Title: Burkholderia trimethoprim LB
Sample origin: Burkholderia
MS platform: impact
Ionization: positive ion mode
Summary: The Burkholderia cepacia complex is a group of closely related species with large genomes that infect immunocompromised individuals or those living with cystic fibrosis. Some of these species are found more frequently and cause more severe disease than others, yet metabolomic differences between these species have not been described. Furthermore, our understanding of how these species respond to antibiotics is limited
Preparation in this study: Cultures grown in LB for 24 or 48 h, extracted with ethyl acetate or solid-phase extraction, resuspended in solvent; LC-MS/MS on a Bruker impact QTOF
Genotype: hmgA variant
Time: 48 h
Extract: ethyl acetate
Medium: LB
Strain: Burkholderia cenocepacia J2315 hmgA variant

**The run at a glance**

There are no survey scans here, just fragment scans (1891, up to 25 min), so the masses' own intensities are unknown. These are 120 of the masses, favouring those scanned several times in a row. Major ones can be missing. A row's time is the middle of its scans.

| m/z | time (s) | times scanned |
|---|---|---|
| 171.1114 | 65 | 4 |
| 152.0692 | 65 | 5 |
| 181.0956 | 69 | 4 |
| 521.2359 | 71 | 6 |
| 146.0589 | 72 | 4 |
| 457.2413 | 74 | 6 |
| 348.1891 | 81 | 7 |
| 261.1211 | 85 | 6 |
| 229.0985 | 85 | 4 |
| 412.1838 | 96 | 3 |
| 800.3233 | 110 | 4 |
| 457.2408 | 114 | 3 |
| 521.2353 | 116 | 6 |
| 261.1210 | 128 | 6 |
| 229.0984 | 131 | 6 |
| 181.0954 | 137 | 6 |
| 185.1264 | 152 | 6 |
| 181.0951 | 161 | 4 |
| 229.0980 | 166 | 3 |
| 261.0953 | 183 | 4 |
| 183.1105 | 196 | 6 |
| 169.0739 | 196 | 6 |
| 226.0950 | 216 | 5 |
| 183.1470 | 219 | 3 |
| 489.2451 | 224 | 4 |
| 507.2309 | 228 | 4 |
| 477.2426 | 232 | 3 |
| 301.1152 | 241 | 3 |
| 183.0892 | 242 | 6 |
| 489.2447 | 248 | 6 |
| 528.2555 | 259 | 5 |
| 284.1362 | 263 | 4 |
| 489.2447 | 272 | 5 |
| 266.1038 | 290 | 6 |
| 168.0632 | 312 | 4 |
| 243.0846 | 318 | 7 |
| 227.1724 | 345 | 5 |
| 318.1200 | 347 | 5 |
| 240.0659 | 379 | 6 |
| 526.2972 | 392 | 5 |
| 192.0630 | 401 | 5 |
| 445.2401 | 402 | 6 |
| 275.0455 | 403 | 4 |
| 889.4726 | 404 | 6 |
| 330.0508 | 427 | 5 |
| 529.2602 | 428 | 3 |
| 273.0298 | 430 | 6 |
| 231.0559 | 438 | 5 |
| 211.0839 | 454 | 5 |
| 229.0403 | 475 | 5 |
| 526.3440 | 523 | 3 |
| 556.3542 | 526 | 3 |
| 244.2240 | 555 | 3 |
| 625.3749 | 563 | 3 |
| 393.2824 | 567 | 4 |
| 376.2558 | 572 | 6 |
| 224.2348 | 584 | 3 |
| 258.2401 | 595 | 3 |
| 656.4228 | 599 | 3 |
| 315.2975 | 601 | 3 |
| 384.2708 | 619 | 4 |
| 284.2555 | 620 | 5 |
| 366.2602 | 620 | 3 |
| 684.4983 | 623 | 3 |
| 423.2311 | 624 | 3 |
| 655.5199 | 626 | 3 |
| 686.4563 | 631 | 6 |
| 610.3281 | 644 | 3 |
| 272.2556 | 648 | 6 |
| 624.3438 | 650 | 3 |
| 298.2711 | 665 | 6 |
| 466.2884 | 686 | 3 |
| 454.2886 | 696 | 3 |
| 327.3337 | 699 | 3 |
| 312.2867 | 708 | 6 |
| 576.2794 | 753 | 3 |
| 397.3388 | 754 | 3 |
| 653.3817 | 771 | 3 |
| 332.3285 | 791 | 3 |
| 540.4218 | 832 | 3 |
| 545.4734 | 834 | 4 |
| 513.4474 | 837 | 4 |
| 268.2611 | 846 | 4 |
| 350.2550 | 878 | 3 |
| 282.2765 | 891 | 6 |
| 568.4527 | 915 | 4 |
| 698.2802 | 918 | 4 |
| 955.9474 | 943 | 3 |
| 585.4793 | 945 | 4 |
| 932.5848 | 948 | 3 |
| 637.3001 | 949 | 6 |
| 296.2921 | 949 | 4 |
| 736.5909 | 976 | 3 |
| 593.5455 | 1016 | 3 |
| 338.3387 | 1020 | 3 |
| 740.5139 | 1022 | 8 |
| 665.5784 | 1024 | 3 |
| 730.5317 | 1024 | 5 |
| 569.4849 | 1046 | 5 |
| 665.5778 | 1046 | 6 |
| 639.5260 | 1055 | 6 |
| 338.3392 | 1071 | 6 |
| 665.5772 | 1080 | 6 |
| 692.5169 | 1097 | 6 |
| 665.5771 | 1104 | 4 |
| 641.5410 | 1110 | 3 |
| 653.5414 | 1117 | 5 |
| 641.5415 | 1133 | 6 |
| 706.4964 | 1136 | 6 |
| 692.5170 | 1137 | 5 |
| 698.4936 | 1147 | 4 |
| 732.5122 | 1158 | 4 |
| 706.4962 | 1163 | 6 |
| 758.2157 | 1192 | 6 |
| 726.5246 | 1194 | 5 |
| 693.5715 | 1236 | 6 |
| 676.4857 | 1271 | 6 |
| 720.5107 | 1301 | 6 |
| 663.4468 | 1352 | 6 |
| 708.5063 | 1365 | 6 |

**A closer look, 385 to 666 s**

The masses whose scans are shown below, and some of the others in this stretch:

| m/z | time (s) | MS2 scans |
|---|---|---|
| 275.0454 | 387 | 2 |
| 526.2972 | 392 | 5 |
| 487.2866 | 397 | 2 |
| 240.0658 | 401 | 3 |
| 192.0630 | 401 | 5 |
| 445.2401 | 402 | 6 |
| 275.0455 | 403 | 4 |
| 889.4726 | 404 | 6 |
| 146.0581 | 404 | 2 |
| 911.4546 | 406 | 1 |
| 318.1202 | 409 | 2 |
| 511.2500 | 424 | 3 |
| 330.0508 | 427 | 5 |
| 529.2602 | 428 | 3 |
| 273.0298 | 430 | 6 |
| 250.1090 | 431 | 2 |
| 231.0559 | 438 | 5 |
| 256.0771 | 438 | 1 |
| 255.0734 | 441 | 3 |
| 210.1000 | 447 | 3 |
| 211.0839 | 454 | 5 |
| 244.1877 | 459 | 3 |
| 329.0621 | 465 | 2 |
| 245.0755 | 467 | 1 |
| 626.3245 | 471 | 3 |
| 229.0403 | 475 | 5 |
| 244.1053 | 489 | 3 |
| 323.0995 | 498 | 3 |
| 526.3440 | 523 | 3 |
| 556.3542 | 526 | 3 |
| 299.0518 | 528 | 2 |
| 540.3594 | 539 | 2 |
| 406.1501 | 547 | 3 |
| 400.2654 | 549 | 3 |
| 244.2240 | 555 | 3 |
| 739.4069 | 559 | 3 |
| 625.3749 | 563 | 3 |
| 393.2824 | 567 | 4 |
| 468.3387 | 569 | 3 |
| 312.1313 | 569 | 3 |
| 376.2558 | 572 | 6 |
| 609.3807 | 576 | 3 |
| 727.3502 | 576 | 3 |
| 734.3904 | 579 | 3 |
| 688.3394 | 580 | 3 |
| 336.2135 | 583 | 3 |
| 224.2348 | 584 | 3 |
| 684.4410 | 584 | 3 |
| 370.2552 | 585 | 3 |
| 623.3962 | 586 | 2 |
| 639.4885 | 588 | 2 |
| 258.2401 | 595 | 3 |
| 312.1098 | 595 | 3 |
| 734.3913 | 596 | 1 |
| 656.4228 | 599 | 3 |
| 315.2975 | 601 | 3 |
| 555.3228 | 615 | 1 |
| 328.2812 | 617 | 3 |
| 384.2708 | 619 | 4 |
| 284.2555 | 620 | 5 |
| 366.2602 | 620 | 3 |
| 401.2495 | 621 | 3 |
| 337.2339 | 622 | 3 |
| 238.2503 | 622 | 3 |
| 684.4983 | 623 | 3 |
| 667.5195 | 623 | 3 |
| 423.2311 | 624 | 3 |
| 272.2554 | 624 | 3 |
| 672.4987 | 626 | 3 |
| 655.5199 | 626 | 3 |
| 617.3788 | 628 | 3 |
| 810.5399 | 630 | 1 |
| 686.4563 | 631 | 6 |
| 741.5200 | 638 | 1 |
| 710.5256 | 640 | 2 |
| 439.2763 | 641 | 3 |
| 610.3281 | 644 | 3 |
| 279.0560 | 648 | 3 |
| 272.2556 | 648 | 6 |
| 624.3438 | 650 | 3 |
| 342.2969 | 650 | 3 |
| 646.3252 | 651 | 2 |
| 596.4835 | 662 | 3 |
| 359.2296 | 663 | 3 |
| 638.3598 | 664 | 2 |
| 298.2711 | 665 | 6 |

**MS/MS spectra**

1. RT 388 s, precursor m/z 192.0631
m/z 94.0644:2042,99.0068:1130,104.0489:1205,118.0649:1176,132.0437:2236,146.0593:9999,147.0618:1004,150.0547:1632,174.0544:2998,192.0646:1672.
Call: The ion is C10H10NO3+. (p = 1.00).
Peak assignments:
192.0646 C10H10NO3+ (precursor)
174.0544 C10H8NO2+ (H2O lost)
150.0547 C8H8NO2+ (C2H2O lost)
146.0593 C9H8NO+ (CH2O2 lost)
132.0437 C8H6NO+ (C2H4O2 lost)
118.0649 C8H8N+ (C2H2O3 lost)
104.0489 C7H6N+ (C3H4O3 lost)
99.0068 C4H3O3+ (C6H7N lost)
94.0644 C6H8N+ (C4H2O3 lost)

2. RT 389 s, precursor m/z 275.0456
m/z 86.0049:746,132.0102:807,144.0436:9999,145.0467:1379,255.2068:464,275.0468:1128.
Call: Likely formula C13H10N2O3S ([M+H]+, ion C13H11N2O3S+). (p = 0.98).
Peak assignments:
275.0468 C13H11N2O3S+ (precursor)
144.0436 C9H6NO+ (C4H5NO2S lost)
132.0102 C4H6NO2S+ (C9H5NO lost)
86.0049 C3H4NS+ (C10H7NO3 lost)
Ranked candidates for C13H10N2O3S [M+H]+:
Indolokine A4, O=C(C1=NC(C(=O)O)CS1)c1c[nH]c2ccccc12: 0.49
other: 0.51

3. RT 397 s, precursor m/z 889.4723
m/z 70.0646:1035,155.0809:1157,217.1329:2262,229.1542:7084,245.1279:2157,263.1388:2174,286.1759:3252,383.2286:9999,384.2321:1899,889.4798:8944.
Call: Tentatively CCC(C)C(NC(=O)C1CCCN1C(=O)CNC(=O)C1CCCN1C(=O)C(Cc1ccccc1)NC(=O)C1CCCN1C(=O)C(Cc1ccc(O)cc1)NC(=O)C(N)C(C)C)C(=O)O or a related isomer (C46H64N8O10, [M+H]+). (p = 0.51).
Peak assignments:
889.4798 C46H65N8O10+ (precursor)
263.1388 C14H19N2O3+
245.1279 C14H17N2O2+
229.1542 C11H21N2O3+
217.1329 C13H17N2O+
155.0809 C7H11N2O2+
70.0646 C4H8N+
Ranked candidates for C46H64N8O10 [M+H]+:
CCC(C)C(NC(=O)C1CCCN1C(=O)CNC(=O)C1CCCN1C(=O)C(Cc1ccccc1)NC(=O)C1CCCN1C(=O)C(Cc1ccc(O)cc1)NC(=O)C(N)C(C)C)C(=O)O: 0.38
other: 0.62

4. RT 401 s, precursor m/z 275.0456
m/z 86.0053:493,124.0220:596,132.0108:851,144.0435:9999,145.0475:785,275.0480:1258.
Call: Likely formula C13H10N2O3S ([M+H]+, ion C13H11N2O3S+). (p = 0.98).
Peak assignments:
275.0480 C13H11N2O3S+ (precursor)
144.0435 C9H6NO+ (C4H5NO2S lost)
132.0108 C4H6NO2S+ (C9H5NO lost)
124.0220 C6H6NS+ (C7H5NO3 lost)
86.0053 C3H4NS+ (C10H7NO3 lost)
Ranked candidates for C13H10N2O3S [M+H]+:
Indolokine A4, O=C(C1=NC(C(=O)O)CS1)c1c[nH]c2ccccc12: 0.49
other: 0.51

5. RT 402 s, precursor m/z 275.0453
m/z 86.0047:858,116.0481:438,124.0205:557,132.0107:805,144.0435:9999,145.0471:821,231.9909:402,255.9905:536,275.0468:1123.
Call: Likely formula C13H10N2O3S ([M+H]+, ion C13H11N2O3S+). (p = 0.97).
Peak assignments:
275.0468 C13H11N2O3S+ (precursor)
144.0435 C9H6NO+ (C4H5NO2S lost)
132.0107 C4H6NO2S+ (C9H5NO lost)
124.0205 C6H6NS+ (C7H5NO3 lost)
86.0047 C3H4NS+ (C10H7NO3 lost)
Ranked candidates for C13H10N2O3S [M+H]+:
Indolokine A4, O=C(C1=NC(C(=O)O)CS1)c1c[nH]c2ccccc12: 0.49
other: 0.51

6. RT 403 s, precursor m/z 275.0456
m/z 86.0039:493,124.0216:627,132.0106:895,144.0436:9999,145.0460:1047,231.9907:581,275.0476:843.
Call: Likely formula C13H10N2O3S ([M+H]+, ion C13H11N2O3S+). (p = 0.98).
Peak assignments:
275.0476 C13H11N2O3S+ (precursor)
144.0436 C9H6NO+ (C4H5NO2S lost)
132.0106 C4H6NO2S+ (C9H5NO lost)
124.0216 C6H6NS+ (C7H5NO3 lost)
Ranked candidates for C13H10N2O3S [M+H]+:
Indolokine A4, O=C(C1=NC(C(=O)O)CS1)c1c[nH]c2ccccc12: 0.49
other: 0.51

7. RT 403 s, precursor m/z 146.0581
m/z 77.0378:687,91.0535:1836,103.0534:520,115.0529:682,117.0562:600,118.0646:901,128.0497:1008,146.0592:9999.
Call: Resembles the [M+H]+ spectrum of 2-Naphthalenol (Oc1ccc2ccccc2c1, m/z 145.0648); the precursor differs by +N -CH. So [M+H]+ of C9H7NO. The scaffold is a hypothesis.
Peak assignments:
146.0592 C9H8NO+ (precursor)
128.0497 C9H6N+ (H2O lost)
118.0646 C8H8N+ (CO lost)
117.0562 C8H7N+•
103.0534 C8H7+ (HNCO lost)
91.0535 C7H7+ (C2HNO lost)
77.0378 C6H5+ (C3H3NO lost)

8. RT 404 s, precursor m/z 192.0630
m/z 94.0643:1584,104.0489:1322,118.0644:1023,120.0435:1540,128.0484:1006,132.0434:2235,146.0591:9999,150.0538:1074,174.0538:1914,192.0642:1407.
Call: Likely formula C10H9NO3 ([M+H]+, ion C10H10NO3+). (p = 0.85).
Peak assignments:
192.0642 C10H10NO3+ (precursor)
174.0538 C10H8NO2+ (H2O lost)
150.0538 C8H8NO2+ (C2H2O lost)
146.0591 C9H8NO+ (CH2O2 lost)
132.0434 C8H6NO+ (C2H4O2 lost)
128.0484 C9H6N+ (CH2O2 + H2O lost)
120.0435 C7H6NO+ (C3H4O2 lost)
118.0644 C8H8N+ (C2H2O3 lost)
104.0489 C7H6N+ (C3H4O3 lost)
94.0643 C6H8N+ (C4H2O3 lost)

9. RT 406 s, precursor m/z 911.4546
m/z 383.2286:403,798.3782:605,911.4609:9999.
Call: Comes out with scan 3, and the two masses fit one molecule, C46H64N8O10, as [M+H]+ there and [M+Na]+ here. Tentatively CCC(C)C(NC(=O)C1CCCN1C(=O)CNC(=O)C1CCCN1C(=O)C(Cc1ccccc1)NC(=O)C1CCCN1C(=O)C(Cc1ccc(O)cc1)NC(=O)C(N)C(C)C)C(=O)O or a related isomer (C46H64N8O10, [M+Na]+). (p = 0.50) Likely class: Carboxylic acids and derivatives. Another ion of the same compound would help confirm this.

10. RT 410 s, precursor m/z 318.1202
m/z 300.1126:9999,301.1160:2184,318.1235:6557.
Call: Ion formula probably C19H16N3O2+. (p = 0.50).
Peak assignments:
318.1235 C19H16N3O2+ (precursor)
300.1126 C19H14N3O+ (H2O lost)

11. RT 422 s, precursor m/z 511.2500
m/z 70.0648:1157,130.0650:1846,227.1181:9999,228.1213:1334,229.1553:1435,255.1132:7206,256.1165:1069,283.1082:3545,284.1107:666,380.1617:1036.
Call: Likely formula C27H34N4O6 ([M+H]+, ion C27H35N4O6+). (p = 0.97).
Peak assignments:
255.1132 C15H15N2O2+
227.1181 C14H15N2O+
130.0650 C9H8N+
70.0648 C4H8N+

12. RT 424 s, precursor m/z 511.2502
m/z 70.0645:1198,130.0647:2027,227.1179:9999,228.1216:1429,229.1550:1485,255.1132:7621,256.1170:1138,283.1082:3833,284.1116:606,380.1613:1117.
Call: Likely formula C27H34N4O6 ([M+H]+, ion C27H35N4O6+). (p = 0.97).
Peak assignments:
255.1132 C15H15N2O2+
229.1550 C11H21N2O3+
227.1179 C14H15N2O+
130.0647 C9H8N+
70.0645 C4H8N+

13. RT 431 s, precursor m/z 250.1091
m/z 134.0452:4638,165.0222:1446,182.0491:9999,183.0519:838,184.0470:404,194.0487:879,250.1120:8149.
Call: Likely formula C11H15N5S ([M+H]+, ion C11H16N5S+). (p = 0.98). Likely class: Imidazopyrimidines.
Peak assignments:
250.1120 C11H16N5S+ (precursor)
194.0487 C7H8N5S+ (C4H8 lost)
182.0491 C6H8N5S+ (C5H8 lost)
165.0222 C6H5N4S+ (C5H11N lost)
134.0452 C5H4N5+ (C6H12S lost)
Ranked candidates for C11H15N5S [M+H]+:
N-(3-methylbut-2-enyl)-2-methylsulfanyl-7H-purin-6-amine, CSc1nc(NCC=C(C)C)c2[nH]cnc2n1: 0.34
other: 0.66

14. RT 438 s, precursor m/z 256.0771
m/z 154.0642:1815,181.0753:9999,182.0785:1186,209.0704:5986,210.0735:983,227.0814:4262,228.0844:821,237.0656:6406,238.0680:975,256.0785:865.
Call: Likely formula C14H10N2O3 ([M+H]+, ion C14H11N2O3+). What was isolated is the M+1 isotope of that ion. (p = 0.91)

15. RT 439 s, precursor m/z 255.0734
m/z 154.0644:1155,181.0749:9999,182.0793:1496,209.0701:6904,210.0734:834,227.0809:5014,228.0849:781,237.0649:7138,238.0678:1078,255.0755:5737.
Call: Likely formula C14H10N2O3 ([M+H]+, ion C14H11N2O3+). (p = 0.97).
Peak assignments:
255.0755 C14H11N2O3+ (precursor)
237.0649 C14H9N2O2+ (H2O lost)
227.0809 C13H11N2O2+ (CO lost)
209.0701 C13H9N2O+ (CH2O2 lost)
181.0749 C12H9N2+ (C2H2O3 lost)
154.0644 C11H8N+ (C3H3NO3 lost)
Ranked candidates for C14H10N2O3 [M+H]+:
9H-Pyrido(3,4-b)indole-3-carboxylic acid, 1-acetyl-, CC(=O)c1nc(C(=O)O)cc2c1[nH]c1ccccc12: 0.15
O=C(O)c1cc2c([nH]c3ccccc32)c(C=CO)n1 (in silico): 0.10
other: 0.75

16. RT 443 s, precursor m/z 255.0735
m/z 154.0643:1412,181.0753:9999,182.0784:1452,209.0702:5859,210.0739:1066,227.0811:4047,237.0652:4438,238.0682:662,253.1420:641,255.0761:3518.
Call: Likely formula C14H10N2O3 ([M+H]+, ion C14H11N2O3+). (p = 0.97).
Peak assignments:
255.0761 C14H11N2O3+ (precursor)
237.0652 C14H9N2O2+ (H2O lost)
227.0811 C13H11N2O2+ (CO lost)
209.0702 C13H9N2O+ (CH2O2 lost)
181.0753 C12H9N2+ (C2H2O3 lost)
154.0643 C11H8N+ (C3H3NO3 lost)
Ranked candidates for C14H10N2O3 [M+H]+:
9H-Pyrido(3,4-b)indole-3-carboxylic acid, 1-acetyl-, CC(=O)c1nc(C(=O)O)cc2c1[nH]c1ccccc12: 0.15
O=C(O)c1cc2c([nH]c3ccccc32)c(C=CO)n1 (in silico): 0.10
other: 0.75

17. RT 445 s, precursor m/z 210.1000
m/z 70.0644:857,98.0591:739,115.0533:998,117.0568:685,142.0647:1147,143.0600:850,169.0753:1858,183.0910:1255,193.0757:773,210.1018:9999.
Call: The ion is C13H12N3+. (p = 1.00).
Peak assignments:
210.1018 C13H12N3+ (precursor)
193.0757 C13H9N2+ (NH3 lost)
183.0910 C12H11N2+ (HCN lost)
169.0753 C11H9N2+ (C2H3N lost)
143.0600 C9H7N2+ (C4H5N lost)
142.0647 C10H8N+ (C3H4N2 lost)
117.0568 C8H7N+•
115.0533 C9H7+ (C4H5N3 lost)

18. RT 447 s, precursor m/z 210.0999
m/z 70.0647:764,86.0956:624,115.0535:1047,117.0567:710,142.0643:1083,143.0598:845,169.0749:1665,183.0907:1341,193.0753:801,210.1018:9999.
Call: The ion is C13H12N3+. (p = 1.00).
Peak assignments:
210.1018 C13H12N3+ (precursor)
193.0753 C13H9N2+ (NH3 lost)
183.0907 C12H11N2+ (HCN lost)
169.0749 C11H9N2+ (C2H3N lost)
143.0598 C9H7N2+ (C4H5N lost)
142.0643 C10H8N+ (C3H4N2 lost)
117.0567 C8H7N+•
115.0535 C9H7+ (C4H5N3 lost)

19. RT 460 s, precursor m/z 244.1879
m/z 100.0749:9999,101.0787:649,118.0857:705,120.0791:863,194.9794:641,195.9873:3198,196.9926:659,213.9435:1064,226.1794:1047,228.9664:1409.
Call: Likely formula C13H25NO3 ([M+H]+, ion C13H26NO3+). (p = 0.95).
Peak assignments:
226.1794 C13H24NO2+ (H2O lost)
118.0857 C5H12NO2+ (C8H14O lost)
100.0749 C5H10NO+ (C8H16O2 lost)

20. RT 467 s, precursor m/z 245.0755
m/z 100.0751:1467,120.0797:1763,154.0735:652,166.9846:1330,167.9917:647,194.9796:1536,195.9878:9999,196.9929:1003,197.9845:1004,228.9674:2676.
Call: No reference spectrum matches. No formula scored well. Small ions: 100.0751 C5H10NO+.

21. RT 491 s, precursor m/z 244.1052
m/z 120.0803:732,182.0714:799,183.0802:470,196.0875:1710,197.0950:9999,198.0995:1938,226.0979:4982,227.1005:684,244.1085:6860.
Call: Likely formula C13H13N3O2 ([M+H]+, ion C13H14N3O2+). (p = 0.79).
Peak assignments:
244.1085 C13H14N3O2+ (precursor)
226.0979 C13H12N3O+ (H2O lost)
197.0950 C12H11N3+•
182.0714 C11H8N3+ (C2H6O2 lost)
120.0803 C8H10N+ (C5H4N2O2 lost)

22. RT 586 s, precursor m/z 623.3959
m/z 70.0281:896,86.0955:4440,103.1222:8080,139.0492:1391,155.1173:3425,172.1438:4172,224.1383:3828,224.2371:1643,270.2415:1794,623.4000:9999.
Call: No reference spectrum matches. No formula scored well. Small ions: 172.1438 C8H18N3O+, 155.1173 C8H15N2O+, 103.1222 C5H15N2+, 70.0281 C3H4NO+.

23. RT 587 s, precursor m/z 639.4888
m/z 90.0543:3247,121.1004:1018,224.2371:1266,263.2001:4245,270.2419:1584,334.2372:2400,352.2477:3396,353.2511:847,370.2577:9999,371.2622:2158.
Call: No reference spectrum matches. Tentative formulas, best first: C36H67N2O7+ 0.49. Small ions: 121.1004 C9H13+, 90.0543 C3H8NO2+.

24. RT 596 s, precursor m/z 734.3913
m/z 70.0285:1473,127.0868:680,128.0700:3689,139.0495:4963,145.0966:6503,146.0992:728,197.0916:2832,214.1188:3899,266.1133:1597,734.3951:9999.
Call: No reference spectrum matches. No formula scored well. Small ions: 145.0966 C6H13N2O2+, 139.0495 C6H7N2O2+, 128.0700 C6H10NO2+, 127.0868 C6H11N2O+, 70.0285 C3H4NO+.

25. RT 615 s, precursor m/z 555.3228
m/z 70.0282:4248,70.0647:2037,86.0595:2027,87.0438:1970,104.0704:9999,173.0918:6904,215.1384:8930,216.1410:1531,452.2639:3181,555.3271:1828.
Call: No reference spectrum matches. No formula scored well. Small ions: 173.0918 C7H13N2O3+, 104.0704 C4H10NO2+, 87.0438 C4H7O2+, 86.0595 C4H8NO+, 70.0647 C4H8N+, 70.0282 C3H4NO+. Possible markers: 70.0647 (proline immonium).

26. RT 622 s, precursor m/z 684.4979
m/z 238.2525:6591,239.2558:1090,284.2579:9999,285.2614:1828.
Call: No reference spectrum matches. Tentative formulas, best first: C38H70NO9+ 0.70. The first would be C38H69NO9 as [M+H]+. If C38H70NO9+: fragment formulas: 284.2579 C17H34NO2+, 238.2525 C16H32N+.

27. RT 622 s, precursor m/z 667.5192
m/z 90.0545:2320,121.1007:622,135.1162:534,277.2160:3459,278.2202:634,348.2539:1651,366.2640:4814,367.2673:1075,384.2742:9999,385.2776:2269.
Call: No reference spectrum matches. No formula scored well. Small ions: 135.1162 C10H15+, 121.1007 C9H13+, 90.0545 C3H8NO2+.

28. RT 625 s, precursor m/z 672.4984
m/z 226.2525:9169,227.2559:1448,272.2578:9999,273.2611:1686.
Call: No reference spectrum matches. Tentative formulas, best first: C37H70NO9+ 0.37.

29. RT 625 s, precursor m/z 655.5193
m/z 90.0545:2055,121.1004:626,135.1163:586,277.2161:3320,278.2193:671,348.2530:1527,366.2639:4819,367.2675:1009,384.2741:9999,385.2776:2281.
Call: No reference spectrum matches. Tentative formulas, best first: C37H71N2O7+ 0.63. If C37H71N2O7+: peaks explained: 384.2741 C21H38NO5+, 366.2639 C21H36NO4+, 348.2530 C21H34NO3+, 277.2161 C18H29O2+, 135.1163 C10H15+, 121.1004 C9H13+, 90.0545 C3H8NO2+.

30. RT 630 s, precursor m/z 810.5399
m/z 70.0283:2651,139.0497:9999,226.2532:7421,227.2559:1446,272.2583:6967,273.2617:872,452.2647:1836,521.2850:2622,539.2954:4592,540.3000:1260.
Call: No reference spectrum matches. No formula scored well. Small ions: 139.0497 C6H7N2O2+, 70.0283 C3H4NO+.

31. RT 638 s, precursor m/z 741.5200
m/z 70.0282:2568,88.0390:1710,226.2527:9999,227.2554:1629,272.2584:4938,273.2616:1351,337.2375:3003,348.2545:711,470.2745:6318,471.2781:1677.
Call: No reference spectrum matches. No formula scored well. Small ions: 88.0390 C3H6NO2+, 70.0282 C3H4NO+.

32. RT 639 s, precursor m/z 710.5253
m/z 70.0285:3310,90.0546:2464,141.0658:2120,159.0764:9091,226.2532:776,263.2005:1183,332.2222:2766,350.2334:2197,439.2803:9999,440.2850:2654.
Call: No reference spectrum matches. No formula scored well. Small ions: 159.0764 C6H11N2O3+, 141.0658 C6H9N2O2+, 90.0546 C3H8NO2+, 70.0285 C3H4NO+.

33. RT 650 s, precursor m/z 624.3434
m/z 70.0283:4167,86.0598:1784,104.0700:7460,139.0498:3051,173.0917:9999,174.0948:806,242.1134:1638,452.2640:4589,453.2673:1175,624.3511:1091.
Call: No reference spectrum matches. Tentative formulas, best first: C31H50N3O10+ 0.38. Small ions: 173.0917 C7H13N2O3+, 139.0498 C6H7N2O2+, 104.0700 C4H10NO2+, 86.0598 C4H8NO+, 70.0283 C3H4NO+.

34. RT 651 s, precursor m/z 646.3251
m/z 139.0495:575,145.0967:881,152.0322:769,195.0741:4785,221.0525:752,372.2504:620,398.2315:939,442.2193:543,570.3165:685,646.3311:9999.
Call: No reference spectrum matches. No formula scored well. Small ions: 145.0967 C6H13N2O2+, 139.0495 C6H7N2O2+.

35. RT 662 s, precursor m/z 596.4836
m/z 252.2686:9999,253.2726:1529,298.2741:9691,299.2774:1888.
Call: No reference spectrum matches. Tentative formulas, best first: C35H66NO6+ 0.77. If C35H66NO6+: fragment formulas: 298.2741 C18H36NO2+, 252.2686 C17H34N+.

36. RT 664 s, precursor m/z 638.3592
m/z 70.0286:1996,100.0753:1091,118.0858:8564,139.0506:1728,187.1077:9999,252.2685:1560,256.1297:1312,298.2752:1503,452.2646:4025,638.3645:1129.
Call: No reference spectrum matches. No formula scored well. Small ions: 118.0858 C5H12NO2+, 100.0753 C5H10NO+, 70.0286 C3H4NO+.

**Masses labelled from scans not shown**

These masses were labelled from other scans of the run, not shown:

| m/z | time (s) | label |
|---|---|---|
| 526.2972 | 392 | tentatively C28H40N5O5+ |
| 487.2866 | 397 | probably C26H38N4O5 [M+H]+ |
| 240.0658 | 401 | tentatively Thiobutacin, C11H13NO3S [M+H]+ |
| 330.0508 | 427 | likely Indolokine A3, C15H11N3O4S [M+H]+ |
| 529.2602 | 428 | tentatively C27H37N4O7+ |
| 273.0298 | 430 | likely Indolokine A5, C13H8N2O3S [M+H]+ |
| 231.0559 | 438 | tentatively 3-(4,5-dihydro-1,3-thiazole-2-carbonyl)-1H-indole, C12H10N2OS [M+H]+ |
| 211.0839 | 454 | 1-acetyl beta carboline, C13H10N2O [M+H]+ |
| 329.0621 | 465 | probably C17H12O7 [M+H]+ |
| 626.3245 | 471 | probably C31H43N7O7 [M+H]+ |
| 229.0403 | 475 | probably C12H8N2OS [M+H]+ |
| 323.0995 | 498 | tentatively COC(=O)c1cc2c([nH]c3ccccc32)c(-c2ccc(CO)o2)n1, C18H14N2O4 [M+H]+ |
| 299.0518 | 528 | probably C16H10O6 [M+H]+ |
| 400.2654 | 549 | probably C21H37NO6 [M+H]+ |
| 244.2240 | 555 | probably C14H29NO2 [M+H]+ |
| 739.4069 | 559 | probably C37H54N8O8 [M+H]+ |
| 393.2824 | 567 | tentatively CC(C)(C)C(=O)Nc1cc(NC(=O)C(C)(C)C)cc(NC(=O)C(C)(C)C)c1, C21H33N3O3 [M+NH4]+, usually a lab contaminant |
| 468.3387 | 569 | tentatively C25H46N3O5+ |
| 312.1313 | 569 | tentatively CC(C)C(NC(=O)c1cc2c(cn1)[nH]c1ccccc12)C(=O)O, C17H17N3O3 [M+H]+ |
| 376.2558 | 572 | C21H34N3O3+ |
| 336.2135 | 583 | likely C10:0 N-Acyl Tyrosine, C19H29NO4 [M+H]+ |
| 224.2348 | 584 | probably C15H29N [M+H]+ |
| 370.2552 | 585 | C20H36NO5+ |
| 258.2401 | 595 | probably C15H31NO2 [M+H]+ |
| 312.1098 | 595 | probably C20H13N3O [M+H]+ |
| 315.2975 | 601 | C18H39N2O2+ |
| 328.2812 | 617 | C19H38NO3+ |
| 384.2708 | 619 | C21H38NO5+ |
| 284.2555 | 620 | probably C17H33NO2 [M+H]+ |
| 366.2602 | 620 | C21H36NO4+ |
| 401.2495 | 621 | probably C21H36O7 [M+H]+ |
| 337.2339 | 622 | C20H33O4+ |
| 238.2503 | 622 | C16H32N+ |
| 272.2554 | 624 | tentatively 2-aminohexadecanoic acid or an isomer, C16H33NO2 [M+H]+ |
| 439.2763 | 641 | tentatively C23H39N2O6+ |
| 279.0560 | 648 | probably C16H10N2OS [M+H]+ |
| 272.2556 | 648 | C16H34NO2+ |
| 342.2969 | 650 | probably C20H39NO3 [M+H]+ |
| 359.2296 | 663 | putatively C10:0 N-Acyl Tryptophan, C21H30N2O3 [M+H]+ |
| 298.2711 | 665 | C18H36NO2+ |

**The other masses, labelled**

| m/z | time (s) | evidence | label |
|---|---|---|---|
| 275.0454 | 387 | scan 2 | probably C13H10N2O3S [M+H]+ |
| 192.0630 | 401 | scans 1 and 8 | probably C10H9NO3 [M+H]+ |
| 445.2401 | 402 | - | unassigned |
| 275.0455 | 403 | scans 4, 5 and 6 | probably C13H10N2O3S [M+H]+ |
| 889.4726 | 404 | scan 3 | tentatively CCC(C)C(NC(=O)C1CCCN1C(=O)CNC(=O)C1CCCN1C(=O)C(Cc1ccccc1)NC(=O)C1CCCN1C(=O)C(Cc1ccc(O)cc1)NC(=O)C(N)C(C)C)C(=O)O or an isomer, C46H64N8O10 [M+H]+ |
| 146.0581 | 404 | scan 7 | probably C9H7NO [M+H]+ |
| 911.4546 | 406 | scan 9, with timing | probably [M+Na]+ of the molecule that gives 889.4726 (C46H64N8O10) |
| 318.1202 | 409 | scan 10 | tentatively C19H16N3O2+ |
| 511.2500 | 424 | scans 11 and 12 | probably C27H34N4O6 [M+H]+ |
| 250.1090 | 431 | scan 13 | probably C11H15N5S [M+H]+ |
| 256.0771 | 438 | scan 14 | perhaps an isotope peak of C14H11N2O3+ |
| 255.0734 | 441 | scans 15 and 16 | probably C14H10N2O3 [M+H]+ |
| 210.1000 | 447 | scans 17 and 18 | C13H12N3+ |
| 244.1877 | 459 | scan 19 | probably C13H25NO3 [M+H]+ |
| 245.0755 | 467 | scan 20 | unassigned |
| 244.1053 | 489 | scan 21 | probably C13H13N3O2 [M+H]+ |
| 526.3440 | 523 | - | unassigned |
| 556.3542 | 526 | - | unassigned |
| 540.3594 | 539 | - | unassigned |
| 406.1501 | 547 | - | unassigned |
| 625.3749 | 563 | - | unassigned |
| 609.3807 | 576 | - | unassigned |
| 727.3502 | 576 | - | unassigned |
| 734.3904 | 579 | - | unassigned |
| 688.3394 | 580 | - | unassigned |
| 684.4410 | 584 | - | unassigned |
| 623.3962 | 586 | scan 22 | unassigned |
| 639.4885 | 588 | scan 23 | unassigned |
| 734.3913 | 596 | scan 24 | unassigned |
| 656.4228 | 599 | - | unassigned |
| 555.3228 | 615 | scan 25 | unassigned |
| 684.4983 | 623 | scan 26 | unassigned |
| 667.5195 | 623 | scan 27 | unassigned |
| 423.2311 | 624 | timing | probably [M+Na]+ of the molecule that gives 401.2495 (C21H36O7) |
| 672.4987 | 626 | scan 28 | unassigned |
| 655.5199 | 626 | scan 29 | unassigned |
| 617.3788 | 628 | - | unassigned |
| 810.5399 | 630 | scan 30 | unassigned |
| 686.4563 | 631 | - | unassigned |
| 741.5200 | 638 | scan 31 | unassigned |
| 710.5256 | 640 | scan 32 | unassigned |
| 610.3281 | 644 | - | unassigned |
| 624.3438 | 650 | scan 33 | unassigned |
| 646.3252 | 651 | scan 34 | unassigned |
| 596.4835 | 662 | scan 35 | unassigned |
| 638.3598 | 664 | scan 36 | unassigned |

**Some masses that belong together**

- At 404 s, 2 masses probably come from one molecule, tentatively CCC(C)C(NC(=O)C1CCCN1C(=O)CNC(=O)C1CCCN1C(=O)C(Cc1ccccc1)NC(=O)C1CCCN1C(=O)C(Cc1ccc(O)cc1)NC(=O)C(N)C(C)C)C(=O)O or an isomer (C46H64N8O10): 889.4726 [M+H]+ and 911.4546 [M+Na]+.
- At 621 s, 2 masses probably come from one molecule, C21H36O7: 401.2495 [M+H]+ and 423.2311 [M+Na]+.